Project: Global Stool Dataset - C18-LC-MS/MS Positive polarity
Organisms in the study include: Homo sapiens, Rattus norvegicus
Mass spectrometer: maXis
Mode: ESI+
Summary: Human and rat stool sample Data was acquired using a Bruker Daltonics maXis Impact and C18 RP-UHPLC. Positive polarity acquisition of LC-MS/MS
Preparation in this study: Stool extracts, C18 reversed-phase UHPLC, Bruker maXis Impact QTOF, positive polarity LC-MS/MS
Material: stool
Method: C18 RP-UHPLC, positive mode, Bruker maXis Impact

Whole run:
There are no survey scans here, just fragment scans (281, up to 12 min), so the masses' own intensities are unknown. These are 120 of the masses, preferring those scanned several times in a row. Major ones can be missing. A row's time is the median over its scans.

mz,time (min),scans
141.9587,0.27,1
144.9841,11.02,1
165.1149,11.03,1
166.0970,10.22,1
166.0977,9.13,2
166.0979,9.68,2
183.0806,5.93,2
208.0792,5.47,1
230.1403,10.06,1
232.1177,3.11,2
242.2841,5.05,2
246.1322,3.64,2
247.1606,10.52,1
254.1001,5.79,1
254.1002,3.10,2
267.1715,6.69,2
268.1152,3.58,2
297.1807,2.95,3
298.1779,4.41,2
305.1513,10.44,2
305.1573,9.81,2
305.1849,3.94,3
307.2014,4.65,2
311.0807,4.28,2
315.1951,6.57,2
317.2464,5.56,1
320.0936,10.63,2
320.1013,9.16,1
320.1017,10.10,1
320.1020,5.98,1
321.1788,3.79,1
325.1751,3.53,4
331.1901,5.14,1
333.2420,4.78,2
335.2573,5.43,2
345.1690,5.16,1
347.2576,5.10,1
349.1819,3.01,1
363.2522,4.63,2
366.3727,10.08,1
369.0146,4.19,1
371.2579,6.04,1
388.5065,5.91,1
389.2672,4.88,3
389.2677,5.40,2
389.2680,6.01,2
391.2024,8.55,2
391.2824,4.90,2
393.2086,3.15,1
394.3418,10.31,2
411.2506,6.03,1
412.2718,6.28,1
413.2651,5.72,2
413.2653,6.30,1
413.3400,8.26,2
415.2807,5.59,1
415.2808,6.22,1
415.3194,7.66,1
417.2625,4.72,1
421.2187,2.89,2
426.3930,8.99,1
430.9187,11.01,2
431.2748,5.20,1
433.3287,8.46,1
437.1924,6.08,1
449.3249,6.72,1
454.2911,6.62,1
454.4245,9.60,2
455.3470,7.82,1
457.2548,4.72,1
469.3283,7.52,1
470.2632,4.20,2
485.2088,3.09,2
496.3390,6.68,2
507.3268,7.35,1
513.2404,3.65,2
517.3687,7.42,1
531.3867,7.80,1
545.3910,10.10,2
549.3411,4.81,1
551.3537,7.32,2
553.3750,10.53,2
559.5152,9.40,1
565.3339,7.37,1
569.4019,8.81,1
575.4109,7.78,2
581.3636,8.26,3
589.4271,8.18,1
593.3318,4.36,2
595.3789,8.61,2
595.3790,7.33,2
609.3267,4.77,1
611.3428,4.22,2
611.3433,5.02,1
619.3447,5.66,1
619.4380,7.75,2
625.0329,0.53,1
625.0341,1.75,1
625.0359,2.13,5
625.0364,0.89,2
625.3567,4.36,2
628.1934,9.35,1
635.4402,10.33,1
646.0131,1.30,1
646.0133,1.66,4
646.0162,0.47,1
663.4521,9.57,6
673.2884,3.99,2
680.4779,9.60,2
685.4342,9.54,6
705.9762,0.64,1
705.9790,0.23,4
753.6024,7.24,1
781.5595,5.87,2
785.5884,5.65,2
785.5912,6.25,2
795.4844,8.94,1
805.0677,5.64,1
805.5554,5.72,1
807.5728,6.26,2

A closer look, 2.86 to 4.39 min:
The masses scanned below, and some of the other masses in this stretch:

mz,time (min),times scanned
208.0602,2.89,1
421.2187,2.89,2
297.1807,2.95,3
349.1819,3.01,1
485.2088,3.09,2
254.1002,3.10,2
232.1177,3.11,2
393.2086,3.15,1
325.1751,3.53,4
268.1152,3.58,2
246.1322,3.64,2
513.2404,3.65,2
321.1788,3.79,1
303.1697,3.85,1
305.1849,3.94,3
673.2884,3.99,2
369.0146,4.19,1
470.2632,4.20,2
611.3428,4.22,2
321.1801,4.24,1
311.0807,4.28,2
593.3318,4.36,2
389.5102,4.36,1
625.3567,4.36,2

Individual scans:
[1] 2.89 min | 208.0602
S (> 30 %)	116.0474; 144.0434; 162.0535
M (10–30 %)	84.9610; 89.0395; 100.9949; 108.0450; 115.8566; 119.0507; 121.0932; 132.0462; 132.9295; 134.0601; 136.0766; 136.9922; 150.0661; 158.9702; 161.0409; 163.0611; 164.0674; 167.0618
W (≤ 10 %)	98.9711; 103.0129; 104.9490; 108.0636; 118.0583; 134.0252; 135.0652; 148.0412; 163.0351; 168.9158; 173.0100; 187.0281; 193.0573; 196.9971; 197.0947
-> Ion formula C10H10NO4+; adduct and structure open.

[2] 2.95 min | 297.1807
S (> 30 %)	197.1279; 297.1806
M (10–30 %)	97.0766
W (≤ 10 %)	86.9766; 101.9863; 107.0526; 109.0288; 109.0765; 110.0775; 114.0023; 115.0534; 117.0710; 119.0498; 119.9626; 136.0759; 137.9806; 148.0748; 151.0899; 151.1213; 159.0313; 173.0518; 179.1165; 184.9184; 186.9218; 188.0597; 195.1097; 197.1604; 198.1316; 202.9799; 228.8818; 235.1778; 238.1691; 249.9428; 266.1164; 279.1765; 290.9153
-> Best ion formula, uncertain: C15H25N2O4+. (p = 0.67).
Fragment ions:
- 97.0766 C5H9N2+
- 109.0288 C6H5O2+
- 109.0765 C6H9N2+
- 115.0534 C9H7+
- 117.0710 C9H9+
- 136.0759 C8H10NO+
- 148.0748 C9H10NO+
- 179.1165 C10H15N2O+
- 197.1279 C10H17N2O2+
- 297.1806 C15H25N2O4+ precursor

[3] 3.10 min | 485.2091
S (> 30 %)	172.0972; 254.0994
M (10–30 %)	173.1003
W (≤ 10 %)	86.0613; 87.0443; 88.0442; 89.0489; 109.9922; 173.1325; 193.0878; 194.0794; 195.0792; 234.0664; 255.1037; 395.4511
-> Best ion formula, uncertain: C20H34N2NaO10+. (p = 0.89). Likely class: Carboxylic acids and derivatives.
Fragment ions:
- 87.0443 C4H7O2+
- 172.0972 C8H14NO3+
- 254.0994 C10H17NNaO5+

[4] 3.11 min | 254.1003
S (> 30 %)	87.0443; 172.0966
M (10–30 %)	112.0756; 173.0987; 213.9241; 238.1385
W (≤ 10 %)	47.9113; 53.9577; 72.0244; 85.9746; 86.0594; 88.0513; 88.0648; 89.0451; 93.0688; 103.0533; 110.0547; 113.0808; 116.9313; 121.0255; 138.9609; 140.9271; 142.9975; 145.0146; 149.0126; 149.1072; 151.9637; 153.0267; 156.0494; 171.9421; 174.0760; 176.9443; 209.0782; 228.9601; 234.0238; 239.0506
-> Best ion formula, uncertain: C10H17NNaO5+. (p = 0.61).
Fragment ions:
- 86.0594 C4H8NO+
- 87.0443 C4H7O2+
- 93.0688 C7H9+
- 103.0533 C8H7+
- 112.0756 C6H10NO+
- 121.0255 C5H6NaO2+
- 142.9975 C5H3O5+
- 172.0966 C8H14NO3+ (C2H3NaO2 lost)
- 174.0760 C7H12NO4+ (C3H5NaO lost)
- 209.0782 C9H14NaO4+ (CH3NO lost)
Ranked candidates for C10H17NO5 [M+Na]+:
- 2-[acetyl(2-acetyloxyethyl)amino]ethyl acetate, CC(=O)OCCN(CCOC(C)=O)C(C)=O (40%)
- other (60%)

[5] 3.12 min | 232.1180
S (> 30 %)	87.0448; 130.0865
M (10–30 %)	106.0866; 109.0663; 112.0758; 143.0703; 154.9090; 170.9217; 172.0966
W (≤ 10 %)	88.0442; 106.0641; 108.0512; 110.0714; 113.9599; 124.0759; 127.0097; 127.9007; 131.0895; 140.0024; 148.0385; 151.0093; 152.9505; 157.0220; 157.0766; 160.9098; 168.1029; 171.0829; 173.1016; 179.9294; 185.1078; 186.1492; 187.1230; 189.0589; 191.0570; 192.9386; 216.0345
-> Ion C10H18NO5+, likely [M+H]+ of C10H17NO5; structure open. (p = 0.76).
Fragment ions:
- 87.0448 C4H7O2+
- 106.0641 C7H8N+
- 106.0866 C4H12NO2+
- 112.0758 C6H10NO+
- 124.0759 C7H10NO+
- 130.0865 C6H12NO2+
- 143.0703 C7H11O3+ (C3H7NO2 lost)
- 148.0385 C8H6NO2+
- 168.1029 C9H14NO2+ (CH2O2 + H2O lost)
- 172.0966 C8H14NO3+ (C2H4O2 lost)
Ranked candidates for C10H17NO5 [M+H]+:
- 2-[acetyl(2-acetyloxyethyl)amino]ethyl acetate, CC(=O)OCCN(CCOC(C)=O)C(C)=O (40%)
- other (60%)

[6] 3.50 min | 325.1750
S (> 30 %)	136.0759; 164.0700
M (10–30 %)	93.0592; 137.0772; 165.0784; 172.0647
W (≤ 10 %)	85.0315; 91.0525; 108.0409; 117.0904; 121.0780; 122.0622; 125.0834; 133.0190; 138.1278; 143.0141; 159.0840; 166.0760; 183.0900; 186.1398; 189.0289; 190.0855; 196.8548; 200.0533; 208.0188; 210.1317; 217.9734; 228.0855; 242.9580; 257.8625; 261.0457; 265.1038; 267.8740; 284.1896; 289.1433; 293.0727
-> Small ions: 138.1278 C9H16N+.

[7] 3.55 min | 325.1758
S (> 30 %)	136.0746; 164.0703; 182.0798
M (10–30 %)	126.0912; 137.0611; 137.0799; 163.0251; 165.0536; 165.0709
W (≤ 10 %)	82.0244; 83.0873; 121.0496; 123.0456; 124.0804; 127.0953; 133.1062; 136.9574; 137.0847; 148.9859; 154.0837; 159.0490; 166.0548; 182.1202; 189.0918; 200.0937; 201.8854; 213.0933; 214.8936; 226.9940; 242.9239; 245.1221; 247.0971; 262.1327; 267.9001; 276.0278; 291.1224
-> Best ion formula, uncertain: C16H25N2O5+. The call may need more than this one scan. (p = 0.71).
Fragment ions:
- 121.0496 C4H9O4+
- 126.0912 C7H12NO+
- 136.0746 C8H10NO+
- 164.0703 C9H10NO2+
- 165.0536 C9H9O3+
- 182.0798 C9H12NO3+
- 189.0918 C12H13O2+
- 247.0971 C14H15O4+

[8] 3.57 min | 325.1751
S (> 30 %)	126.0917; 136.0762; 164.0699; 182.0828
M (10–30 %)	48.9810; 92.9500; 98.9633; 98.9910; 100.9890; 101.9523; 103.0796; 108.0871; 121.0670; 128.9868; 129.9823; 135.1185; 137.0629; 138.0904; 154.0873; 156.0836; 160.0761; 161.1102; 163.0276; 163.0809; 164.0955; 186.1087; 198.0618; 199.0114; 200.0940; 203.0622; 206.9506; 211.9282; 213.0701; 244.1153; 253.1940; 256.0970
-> Best ion formula, uncertain: C16H25N2O5+. The call may need more than this one scan. Some main peaks are unassigned, so the spectrum may be mixed.

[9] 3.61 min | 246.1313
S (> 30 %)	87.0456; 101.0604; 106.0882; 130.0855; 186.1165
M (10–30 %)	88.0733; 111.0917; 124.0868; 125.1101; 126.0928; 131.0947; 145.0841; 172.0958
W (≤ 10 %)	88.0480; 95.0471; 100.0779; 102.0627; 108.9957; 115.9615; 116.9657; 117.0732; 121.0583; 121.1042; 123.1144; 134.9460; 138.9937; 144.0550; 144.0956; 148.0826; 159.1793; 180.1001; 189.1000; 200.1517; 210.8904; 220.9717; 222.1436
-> Best ion formula, uncertain: C11H20NO5+. A better scan would help confirm this. (p = 0.80).
Fragment ions:
- 101.0604 C5H9O2+
- 130.0855 C6H12NO2+
- 172.0958 C8H14NO3+ (C3H6O2 lost)

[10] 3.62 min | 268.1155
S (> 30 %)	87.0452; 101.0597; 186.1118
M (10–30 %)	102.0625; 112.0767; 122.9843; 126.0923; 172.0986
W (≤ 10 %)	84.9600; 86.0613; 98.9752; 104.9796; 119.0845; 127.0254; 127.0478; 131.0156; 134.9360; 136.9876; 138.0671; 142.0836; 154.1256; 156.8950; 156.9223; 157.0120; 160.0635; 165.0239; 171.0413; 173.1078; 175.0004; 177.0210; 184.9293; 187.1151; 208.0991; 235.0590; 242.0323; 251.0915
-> Best ion formula, uncertain: C11H19NNaO5+. (p = 0.53).
Fragment ions:
- 86.0613 C4H8NO+
- 87.0452 C4H7O2+
- 101.0597 C5H9O2+
- 112.0767 C6H10NO+
- 119.0845 C9H11+
- 126.0923 C7H12NO+
- 142.0836 C5H13NNaO2+
- 157.0120 C6H5O5+
- 186.1118 C9H16NO3+ (C2H3NaO2 lost)
Ranked candidates for C11H19NO5 [M+Na]+:
- CC(=O)OCCCN(CCOC(C)=O)C(C)=O (in silico) (12%)
- 6-[(4-methoxy-4-oxobutyl)amino]-6-oxohexanoic acid, COC(=O)CCCNC(=O)CCCCC(=O)O (3%)
- other (85%)

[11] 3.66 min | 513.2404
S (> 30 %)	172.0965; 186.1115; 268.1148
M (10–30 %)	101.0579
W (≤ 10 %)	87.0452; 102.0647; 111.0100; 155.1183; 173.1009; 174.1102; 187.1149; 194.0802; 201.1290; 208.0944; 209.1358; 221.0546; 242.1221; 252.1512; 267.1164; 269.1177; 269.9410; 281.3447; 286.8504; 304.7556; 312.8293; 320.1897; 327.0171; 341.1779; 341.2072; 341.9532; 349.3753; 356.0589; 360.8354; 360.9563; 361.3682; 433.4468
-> Best ion formula, uncertain: C22H38N2NaO10+. (p = 0.78).
Fragment ions:
- 87.0452 C4H7O2+
- 172.0965 C8H14NO3+
- 208.0944 C9H15NNaO3+
- 268.1148 C11H19NNaO5+

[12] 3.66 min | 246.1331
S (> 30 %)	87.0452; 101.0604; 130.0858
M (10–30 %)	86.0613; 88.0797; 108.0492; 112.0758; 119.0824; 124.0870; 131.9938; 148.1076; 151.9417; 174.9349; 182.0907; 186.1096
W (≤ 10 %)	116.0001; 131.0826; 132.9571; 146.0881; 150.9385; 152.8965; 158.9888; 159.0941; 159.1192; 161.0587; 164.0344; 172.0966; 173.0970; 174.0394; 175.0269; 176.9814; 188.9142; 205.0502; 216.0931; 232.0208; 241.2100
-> Ion C11H20NO5+, likely [M+H]+ of C11H19NO5; structure open. (p = 0.76).
Fragment ions:
- 86.0613 C4H8NO+
- 87.0452 C4H7O2+
- 101.0604 C5H9O2+
- 112.0758 C6H10NO+
- 130.0858 C6H12NO2+
- 131.9938 C3H2NO5+
- 161.0587 C10H9O2+
- 172.0966 C8H14NO3+ (C3H6O2 lost)
- 174.0394 C6H8NO5+ (C5H12 lost)

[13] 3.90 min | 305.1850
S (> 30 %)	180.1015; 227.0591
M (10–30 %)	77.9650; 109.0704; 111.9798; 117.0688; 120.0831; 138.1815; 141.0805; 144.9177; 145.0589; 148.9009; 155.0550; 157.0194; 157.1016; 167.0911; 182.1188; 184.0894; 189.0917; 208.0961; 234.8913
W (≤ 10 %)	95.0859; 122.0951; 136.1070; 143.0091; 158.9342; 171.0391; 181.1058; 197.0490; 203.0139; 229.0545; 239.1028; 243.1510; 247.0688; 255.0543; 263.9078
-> Small ions: 157.1016 C12H13+, 95.0859 C7H11+.

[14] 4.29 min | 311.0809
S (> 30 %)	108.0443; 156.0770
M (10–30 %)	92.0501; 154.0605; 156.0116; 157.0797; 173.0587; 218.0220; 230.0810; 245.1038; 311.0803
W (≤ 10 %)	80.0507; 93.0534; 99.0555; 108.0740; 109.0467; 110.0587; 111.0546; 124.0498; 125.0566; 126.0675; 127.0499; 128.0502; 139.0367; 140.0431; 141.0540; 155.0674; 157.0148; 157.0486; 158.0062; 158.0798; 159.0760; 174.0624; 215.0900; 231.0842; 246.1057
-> [M+H]+ of C12H14N4O4S, probably Sulfadimethoxine, COc1cc(NS(=O)(=O)c2ccc(N)cc2)nc(OC)n1. (p = 0.78). Likely class: Benzene and substituted derivatives.
Fragment ions:
- 92.0501 C6H6N+
- 108.0443 C6H6NO+
- 141.0540 C7H9O3+
- 154.0605 C6H8N3O2+
- 156.0116 C6H6NO2S+
- 156.0770 C6H10N3O2+
- 218.0220 C6H8N3O4S+ (C6H7N lost)
- 245.1038 C12H13N4O2+ (H2O2S lost)
- 311.0803 C12H15N4O4S+ precursor
Ranked candidates for C12H14N4O4S [M+H]+:
- Sulfadimethoxine, COc1cc(NS(=O)(=O)c2ccc(N)cc2)nc(OC)n1 (78%)
- sulphamoprine, COc1cc(OC)nc(NS(=O)(=O)c2ccc(N)cc2)n1 (9%)
- Sulfadoxine, COc1ncnc(NS(=O)(=O)c2ccc(N)cc2)c1OC (5%)
- other (8%)

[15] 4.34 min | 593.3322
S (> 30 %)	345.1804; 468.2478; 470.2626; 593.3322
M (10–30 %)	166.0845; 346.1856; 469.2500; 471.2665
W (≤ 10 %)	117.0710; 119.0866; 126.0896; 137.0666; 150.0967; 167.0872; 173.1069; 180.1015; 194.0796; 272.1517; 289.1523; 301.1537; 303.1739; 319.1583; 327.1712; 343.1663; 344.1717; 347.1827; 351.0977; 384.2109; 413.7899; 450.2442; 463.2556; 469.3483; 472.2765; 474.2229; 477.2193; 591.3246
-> [M+H]+ of C33H44N4O6; best candidate, uncertain: Urobilinogen, CCC1=C(C)C(Cc2[nH]c(Cc3[nH]c(CC4NC(=O)C(C)=C4CC)c(C)c3CCC(=O)O)c(CCC(=O)O)c2C)NC1=O. (p = 0.58). Likely class: Tetrapyrroles and derivatives.
Fragment ions:
- 180.1015 C10H14NO2+
- 301.1537 C17H21N2O3+
- 327.1712 C19H23N2O3+
- 345.1804 C19H25N2O4+
- 468.2478 C26H34N3O5+
- 470.2626 C26H36N3O5+
- 593.3322 C33H45N4O6+ precursor
Ranked candidates for C33H44N4O6 [M+H]+:
- Urobilinogen, CCC1=C(C)C(Cc2[nH]c(Cc3[nH]c(CC4NC(=O)C(C)=C4CC)c(C)c3CCC(=O)O)c(CCC(=O)O)c2C)NC1=O (58%)
- CCC=C(C)C(Cc1[nH]c(C=C2N=C(CC3NC(=O)C(C)=C3CC)C(C)=C2CCC(=O)O)c(CCC(=O)O)c1C)NC=O (4%)
- CCC1=C(C)C(Cc2[nH]c(Cc3[nH]c(CC4NC(=O)C(CC)=C4C)c(C)c3CCC(=O)O)c(CCC(=O)O)c2C)NC1=O (4%)
- other (34%)

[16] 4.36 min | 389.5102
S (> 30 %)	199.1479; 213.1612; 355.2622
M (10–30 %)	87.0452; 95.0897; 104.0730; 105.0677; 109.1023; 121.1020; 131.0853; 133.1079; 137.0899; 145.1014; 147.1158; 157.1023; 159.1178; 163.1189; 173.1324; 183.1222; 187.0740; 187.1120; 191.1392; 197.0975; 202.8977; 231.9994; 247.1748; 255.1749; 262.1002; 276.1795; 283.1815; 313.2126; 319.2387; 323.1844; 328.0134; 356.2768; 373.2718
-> Small ions: 173.1324 C13H17+, 159.1178 C12H15+, 157.1023 C12H13+, 145.1014 C11H13+, 131.0853 C10H11+, 121.1020 C9H13+, 109.1023 C8H13+, 87.0452 C4H7O2+.

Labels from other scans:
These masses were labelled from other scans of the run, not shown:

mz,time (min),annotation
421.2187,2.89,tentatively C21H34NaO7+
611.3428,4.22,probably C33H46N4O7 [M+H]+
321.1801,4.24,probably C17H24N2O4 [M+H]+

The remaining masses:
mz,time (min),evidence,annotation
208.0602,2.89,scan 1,probably C10H10NO4+
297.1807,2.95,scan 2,tentatively C15H25N2O4+
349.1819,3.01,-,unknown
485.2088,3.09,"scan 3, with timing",probably [2M+Na]+ of the molecule that gives 232.1177 (C10H17NO5)
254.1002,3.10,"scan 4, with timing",probably [M+Na]+ of the molecule that gives 232.1177 (C10H17NO5)
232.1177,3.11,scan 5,probably C10H17NO5 [M+H]+
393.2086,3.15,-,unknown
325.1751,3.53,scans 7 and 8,tentatively C16H25N2O5+
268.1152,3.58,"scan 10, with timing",probably [M+Na]+ of the molecule that gives 246.1322 (C11H19NO5)
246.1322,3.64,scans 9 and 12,probably C11H19NO5 [M+H]+
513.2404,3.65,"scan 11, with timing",probably [2M+Na]+ of the molecule that gives 246.1322 (C11H19NO5)
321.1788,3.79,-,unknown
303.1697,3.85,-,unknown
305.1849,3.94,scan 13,unknown
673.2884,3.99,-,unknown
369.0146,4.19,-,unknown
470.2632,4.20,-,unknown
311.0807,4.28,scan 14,"likely Sulfadimethoxine, C12H14N4O4S [M+H]+, often an added standard"
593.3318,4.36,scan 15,"tentatively Urobilinogen, C33H44N4O6 [M+H]+"
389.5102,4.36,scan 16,unknown
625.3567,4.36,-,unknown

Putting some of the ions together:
- At 3.11 min, 3 masses probably come from one molecule, C10H17NO5: 232.1177 [M+H]+, 254.1002 [M+Na]+ and 485.2088 [2M+Na]+.
- At 3.64 min, 3 masses probably come from one molecule, C11H19NO5: 246.1322 [M+H]+, 268.1152 [M+Na]+ and 513.2404 [2M+Na]+.